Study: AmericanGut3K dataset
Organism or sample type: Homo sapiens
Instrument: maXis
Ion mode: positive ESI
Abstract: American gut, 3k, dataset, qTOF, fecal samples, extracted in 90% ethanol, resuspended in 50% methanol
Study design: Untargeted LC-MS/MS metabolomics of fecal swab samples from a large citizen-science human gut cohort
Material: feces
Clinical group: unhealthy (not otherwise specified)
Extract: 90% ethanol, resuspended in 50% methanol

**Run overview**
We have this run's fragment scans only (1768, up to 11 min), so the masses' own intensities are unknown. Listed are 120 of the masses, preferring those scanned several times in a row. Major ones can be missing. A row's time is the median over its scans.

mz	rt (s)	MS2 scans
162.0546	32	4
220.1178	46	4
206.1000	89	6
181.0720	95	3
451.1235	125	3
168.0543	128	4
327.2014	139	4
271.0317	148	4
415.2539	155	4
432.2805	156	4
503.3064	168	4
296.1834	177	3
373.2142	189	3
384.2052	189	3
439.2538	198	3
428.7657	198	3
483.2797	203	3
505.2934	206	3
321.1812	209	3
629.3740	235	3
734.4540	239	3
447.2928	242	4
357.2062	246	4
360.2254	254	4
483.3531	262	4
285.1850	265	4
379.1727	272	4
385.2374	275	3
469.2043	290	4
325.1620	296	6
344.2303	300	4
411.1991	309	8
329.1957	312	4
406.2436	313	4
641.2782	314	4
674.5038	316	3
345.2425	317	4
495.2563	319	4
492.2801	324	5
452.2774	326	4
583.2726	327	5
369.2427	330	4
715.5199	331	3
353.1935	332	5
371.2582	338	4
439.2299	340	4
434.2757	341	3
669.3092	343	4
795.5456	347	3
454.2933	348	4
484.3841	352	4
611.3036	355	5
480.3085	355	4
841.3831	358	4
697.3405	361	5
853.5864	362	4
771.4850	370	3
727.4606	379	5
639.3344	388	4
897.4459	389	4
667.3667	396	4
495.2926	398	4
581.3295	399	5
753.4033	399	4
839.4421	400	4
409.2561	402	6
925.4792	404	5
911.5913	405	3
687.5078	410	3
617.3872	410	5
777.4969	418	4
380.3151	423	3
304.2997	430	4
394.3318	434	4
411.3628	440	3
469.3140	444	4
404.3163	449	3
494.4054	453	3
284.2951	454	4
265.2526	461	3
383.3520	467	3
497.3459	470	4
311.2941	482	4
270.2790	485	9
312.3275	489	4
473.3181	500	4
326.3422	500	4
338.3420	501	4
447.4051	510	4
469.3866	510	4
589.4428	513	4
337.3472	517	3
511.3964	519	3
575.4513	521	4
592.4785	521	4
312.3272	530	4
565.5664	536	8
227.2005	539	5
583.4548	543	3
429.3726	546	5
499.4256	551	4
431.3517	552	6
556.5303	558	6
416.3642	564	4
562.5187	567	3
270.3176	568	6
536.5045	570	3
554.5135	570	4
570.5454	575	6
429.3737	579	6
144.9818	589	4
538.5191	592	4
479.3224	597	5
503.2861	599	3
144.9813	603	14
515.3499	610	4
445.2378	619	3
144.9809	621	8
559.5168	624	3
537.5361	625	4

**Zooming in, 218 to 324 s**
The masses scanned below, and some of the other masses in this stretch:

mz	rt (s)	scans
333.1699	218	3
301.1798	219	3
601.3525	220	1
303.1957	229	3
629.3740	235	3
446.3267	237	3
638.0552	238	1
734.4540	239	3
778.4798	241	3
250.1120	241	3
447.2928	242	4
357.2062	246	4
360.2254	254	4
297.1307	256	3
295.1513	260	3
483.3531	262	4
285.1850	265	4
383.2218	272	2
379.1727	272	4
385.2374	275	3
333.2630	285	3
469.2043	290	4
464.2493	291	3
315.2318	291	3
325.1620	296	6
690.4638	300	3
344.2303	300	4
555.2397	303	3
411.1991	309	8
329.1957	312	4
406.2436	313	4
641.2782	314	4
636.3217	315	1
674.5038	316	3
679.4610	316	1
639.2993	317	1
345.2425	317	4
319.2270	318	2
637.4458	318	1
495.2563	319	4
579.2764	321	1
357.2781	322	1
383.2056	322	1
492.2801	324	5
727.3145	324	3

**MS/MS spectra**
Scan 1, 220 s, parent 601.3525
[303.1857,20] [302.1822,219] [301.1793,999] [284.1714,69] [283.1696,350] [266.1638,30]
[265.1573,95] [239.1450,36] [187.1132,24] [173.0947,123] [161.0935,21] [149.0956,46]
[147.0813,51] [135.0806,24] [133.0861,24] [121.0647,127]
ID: Composition C38H49O6+; not identified further. Likely class: Steroids and steroid derivatives.

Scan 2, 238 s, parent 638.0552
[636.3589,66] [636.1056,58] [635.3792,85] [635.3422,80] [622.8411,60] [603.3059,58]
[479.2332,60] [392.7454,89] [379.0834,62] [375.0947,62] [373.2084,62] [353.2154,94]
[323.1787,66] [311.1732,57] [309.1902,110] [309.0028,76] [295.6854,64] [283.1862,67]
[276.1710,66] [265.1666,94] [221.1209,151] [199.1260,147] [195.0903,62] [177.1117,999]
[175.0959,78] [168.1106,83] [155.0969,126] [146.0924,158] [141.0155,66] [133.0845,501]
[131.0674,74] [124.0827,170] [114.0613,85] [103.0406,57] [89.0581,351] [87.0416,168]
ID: Formula C17H16FN9O15S ([M+H]+), rings plus double bonds: 14. No structure assigned.

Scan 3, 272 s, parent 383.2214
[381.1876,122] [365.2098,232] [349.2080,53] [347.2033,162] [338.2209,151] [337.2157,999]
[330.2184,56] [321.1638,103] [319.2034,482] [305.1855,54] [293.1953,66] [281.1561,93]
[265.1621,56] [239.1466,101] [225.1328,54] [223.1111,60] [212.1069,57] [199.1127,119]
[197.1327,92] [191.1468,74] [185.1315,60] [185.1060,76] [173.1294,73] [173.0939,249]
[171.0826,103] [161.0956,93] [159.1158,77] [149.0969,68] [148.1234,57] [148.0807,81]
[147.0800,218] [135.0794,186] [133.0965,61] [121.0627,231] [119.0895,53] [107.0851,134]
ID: Composition C24H31O4+; not identified further. Likely class: Steroids and steroid derivatives.
Chance of each structure: CC(C=CC(=O)O)C1CCC2C3C(O)CC4=CC(=O)C=CC4(C)C3CC(O)C12C as [M+H-H2O]+ 0.10; CC(C=CC(=O)O)C1CCC2C3CCC4=CC(=O)C=CC4(C)C3CC(=O)C12C as [M+H]+ (in silico) 0.09; none of these 0.81

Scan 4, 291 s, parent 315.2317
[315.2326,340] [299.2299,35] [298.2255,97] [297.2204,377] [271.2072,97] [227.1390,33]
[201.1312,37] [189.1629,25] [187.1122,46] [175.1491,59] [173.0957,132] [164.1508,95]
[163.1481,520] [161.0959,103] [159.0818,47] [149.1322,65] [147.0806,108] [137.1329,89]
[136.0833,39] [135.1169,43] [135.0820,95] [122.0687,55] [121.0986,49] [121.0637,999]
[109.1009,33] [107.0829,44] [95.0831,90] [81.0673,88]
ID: Likely formula C21H30O2 ([M+H]+, ion C21H31O2+). Likely class: Steroids and steroid derivatives.
Chance of each structure for C21H30O2 [M+H]+: CC(O)C1CCC2C3CCC4=CC(=O)C=CC4(C)C3CCC12C (in silico) 0.11; CCC1(O)CCC2C3CCC4=CC(=O)C=CC4(C)C3CCC21C 0.06; none of these 0.83

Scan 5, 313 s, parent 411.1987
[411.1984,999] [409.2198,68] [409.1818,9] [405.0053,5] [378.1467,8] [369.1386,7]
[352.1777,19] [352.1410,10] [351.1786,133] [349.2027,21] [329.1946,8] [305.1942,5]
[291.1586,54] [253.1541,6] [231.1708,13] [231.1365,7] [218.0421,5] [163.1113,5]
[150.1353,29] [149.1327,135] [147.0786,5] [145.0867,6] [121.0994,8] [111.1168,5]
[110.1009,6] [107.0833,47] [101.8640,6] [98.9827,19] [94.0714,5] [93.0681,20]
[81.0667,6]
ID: Ion formula probably C19H32NaO8+. A better scan would help confirm this.

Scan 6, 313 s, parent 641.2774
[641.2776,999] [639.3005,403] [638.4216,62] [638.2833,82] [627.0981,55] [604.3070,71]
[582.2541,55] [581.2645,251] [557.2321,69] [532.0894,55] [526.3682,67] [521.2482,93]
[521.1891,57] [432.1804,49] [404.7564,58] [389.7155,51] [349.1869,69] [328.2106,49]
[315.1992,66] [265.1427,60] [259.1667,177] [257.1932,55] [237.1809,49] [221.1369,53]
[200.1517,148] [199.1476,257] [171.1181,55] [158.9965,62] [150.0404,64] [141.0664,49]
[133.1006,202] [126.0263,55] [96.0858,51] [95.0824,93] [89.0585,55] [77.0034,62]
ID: By mass alone: 133.1006 C10H13+. No formula scored well. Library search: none.

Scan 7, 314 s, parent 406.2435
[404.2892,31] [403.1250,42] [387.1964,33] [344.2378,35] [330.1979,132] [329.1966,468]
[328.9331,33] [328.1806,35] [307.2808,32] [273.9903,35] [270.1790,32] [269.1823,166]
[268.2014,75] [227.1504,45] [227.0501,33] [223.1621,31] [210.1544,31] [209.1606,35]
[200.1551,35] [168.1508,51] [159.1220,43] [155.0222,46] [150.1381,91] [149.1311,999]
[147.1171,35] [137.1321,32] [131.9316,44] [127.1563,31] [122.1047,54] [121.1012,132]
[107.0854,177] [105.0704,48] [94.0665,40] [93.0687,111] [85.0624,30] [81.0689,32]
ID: Likely formula C19H32O8 ([M+NH4]+, ion C19H36NO8+).

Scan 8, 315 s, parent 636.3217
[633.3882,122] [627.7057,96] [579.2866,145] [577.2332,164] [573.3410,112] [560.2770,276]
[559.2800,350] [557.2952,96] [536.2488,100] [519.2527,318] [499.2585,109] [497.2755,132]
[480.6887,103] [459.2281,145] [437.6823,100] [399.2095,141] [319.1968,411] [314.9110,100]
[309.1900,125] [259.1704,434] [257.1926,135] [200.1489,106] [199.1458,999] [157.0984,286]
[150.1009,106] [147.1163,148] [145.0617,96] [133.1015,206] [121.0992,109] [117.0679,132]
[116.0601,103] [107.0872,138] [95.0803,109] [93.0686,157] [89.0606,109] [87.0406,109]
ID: By mass alone: 147.1163 C11H15+. No formula scored well. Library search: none.

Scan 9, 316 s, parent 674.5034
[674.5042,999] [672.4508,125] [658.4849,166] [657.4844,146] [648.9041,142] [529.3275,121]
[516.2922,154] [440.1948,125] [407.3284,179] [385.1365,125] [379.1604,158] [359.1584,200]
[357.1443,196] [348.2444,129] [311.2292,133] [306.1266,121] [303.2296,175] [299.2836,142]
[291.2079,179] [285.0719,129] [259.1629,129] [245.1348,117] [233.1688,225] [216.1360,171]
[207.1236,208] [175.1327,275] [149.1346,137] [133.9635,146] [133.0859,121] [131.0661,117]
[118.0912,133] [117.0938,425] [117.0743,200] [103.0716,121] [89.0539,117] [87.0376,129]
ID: Composition C33H72NO12+; not identified further. A better scan would help confirm this.

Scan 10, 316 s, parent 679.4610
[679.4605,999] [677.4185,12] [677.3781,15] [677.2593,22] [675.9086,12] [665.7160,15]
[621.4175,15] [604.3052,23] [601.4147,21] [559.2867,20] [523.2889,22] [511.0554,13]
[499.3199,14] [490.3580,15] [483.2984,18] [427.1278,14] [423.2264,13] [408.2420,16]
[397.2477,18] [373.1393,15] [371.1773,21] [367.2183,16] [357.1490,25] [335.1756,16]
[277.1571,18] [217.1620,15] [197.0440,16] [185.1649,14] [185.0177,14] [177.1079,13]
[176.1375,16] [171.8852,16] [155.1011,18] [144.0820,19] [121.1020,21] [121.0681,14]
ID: Ion formula probably C33H68NaO12+. This ion alone may not settle the call.

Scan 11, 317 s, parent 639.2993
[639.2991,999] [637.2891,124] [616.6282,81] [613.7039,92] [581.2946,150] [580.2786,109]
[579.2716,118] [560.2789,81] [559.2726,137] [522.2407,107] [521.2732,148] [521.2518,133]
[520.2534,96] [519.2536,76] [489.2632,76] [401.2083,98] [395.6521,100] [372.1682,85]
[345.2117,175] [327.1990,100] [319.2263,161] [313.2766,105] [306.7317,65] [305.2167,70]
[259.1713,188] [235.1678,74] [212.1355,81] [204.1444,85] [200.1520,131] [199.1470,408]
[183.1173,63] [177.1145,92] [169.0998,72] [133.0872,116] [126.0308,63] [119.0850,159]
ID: Ion formula probably C30H48NaO13+. A better scan would help confirm this.

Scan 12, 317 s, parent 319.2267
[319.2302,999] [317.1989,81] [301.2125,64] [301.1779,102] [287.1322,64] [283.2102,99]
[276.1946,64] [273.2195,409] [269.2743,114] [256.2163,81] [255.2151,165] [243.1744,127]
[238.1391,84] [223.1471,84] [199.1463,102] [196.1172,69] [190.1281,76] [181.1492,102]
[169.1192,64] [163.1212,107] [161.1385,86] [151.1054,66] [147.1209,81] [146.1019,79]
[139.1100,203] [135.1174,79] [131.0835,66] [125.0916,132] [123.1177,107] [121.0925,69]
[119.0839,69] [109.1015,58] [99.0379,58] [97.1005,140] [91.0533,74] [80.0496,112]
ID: Precursor loses CH2O2 to 273.2195. By mass alone: 161.1385 C6H17N4O+, 97.1005 C7H13+, 91.0533 C7H7+, 80.0496 C5H6N+. No formula scored well. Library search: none.

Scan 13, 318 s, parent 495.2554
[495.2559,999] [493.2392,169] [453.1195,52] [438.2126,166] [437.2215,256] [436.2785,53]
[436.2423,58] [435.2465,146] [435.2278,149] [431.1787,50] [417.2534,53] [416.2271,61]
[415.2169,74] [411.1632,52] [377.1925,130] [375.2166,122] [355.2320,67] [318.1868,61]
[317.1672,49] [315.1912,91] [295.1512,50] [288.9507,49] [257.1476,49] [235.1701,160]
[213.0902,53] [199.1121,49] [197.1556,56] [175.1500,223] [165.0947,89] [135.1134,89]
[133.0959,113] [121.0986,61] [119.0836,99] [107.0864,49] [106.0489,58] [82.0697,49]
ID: Precursor loses C6H12O6 to 315.1912. Ion formula probably C24H40NaO9+. A better scan would help confirm this.

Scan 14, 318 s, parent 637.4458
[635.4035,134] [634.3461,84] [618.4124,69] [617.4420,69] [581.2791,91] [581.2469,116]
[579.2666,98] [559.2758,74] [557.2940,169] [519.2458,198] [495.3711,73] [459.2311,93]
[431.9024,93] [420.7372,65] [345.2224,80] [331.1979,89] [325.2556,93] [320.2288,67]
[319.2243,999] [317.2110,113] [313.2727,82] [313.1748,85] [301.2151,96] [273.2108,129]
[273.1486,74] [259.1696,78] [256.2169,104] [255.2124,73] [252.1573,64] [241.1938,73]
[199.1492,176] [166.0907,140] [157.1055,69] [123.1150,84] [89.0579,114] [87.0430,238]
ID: Ion formula probably C40H61O6+.

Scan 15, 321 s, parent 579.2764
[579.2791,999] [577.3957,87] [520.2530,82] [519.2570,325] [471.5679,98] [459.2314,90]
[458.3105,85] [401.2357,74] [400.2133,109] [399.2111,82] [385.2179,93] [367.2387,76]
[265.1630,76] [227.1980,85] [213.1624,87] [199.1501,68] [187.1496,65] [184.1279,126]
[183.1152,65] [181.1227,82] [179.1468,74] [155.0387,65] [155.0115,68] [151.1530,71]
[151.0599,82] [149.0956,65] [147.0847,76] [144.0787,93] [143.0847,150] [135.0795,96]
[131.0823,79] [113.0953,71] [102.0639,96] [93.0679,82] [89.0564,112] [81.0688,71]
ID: Precursor loses C6H12O6 to 399.2111. By mass alone: 149.0956 C10H13O+, 143.0847 C11H11+, 135.0795 C9H11O+, 113.0953 C7H13O+. No formula scored well. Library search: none.

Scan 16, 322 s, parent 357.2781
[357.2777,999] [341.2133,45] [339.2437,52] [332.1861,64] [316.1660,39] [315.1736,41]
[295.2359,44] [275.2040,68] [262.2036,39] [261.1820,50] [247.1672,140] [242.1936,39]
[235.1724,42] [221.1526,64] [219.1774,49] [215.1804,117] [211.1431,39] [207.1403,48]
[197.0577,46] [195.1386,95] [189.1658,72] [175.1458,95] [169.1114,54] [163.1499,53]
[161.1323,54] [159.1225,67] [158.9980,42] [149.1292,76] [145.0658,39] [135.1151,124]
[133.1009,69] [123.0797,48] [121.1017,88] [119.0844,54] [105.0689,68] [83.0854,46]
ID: Composition C24H37O2+; not identified further.

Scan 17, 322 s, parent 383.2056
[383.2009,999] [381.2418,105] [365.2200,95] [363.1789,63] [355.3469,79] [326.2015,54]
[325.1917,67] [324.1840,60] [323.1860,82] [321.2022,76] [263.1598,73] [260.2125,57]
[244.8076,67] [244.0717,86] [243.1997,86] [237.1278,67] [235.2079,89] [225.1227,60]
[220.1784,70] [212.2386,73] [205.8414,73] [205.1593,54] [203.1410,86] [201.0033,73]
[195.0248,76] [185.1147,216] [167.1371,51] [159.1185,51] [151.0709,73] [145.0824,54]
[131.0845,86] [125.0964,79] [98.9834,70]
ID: Precursor loses C6H12O6 to 203.1410. By mass alone: 131.0845 C10H11+. No formula scored well. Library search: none.

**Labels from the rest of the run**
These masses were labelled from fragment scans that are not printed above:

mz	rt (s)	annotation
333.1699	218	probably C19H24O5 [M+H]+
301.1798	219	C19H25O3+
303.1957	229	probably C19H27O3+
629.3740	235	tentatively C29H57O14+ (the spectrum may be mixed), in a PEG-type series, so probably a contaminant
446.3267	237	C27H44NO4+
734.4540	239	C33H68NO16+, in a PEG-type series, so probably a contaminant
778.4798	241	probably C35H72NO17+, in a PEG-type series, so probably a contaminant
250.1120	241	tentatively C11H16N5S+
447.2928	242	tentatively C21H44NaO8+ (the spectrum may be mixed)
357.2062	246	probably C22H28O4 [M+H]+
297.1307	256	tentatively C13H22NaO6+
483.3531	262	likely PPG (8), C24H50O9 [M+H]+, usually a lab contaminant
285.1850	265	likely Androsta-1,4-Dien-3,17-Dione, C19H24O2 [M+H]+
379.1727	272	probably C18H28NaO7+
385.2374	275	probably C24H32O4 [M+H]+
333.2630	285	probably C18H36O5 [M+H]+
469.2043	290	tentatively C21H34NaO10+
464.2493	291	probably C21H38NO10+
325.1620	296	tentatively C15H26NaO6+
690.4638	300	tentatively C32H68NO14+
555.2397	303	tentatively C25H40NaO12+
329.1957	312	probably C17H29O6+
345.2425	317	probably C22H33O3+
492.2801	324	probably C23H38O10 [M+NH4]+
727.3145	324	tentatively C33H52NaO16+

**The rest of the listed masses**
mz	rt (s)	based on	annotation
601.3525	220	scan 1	C38H49O6+
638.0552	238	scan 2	probably C17H16FN9O15S [M+H]+
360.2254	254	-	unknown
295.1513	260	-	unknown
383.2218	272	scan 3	C24H31O4+
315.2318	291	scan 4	probably C21H30O2 [M+H]+
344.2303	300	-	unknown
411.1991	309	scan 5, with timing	probably [M+Na]+ of the molecule that gives 406.2436 (C19H32O8)
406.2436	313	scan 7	probably C19H32O8 [M+NH4]+
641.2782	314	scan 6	unknown
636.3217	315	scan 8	unknown
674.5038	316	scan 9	probably C33H72NO12+
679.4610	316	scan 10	tentatively C33H68NaO12+
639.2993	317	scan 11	tentatively C30H48NaO13+
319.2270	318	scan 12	unknown
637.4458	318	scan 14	tentatively C40H61O6+
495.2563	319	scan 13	tentatively C24H40NaO9+
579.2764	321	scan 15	unknown
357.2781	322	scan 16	probably C24H37O2+
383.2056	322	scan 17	unknown

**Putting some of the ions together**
- At 313 s, 2 masses probably come from one molecule, C19H32O8: 406.2436 [M+NH4]+ and 411.1991 [M+Na]+.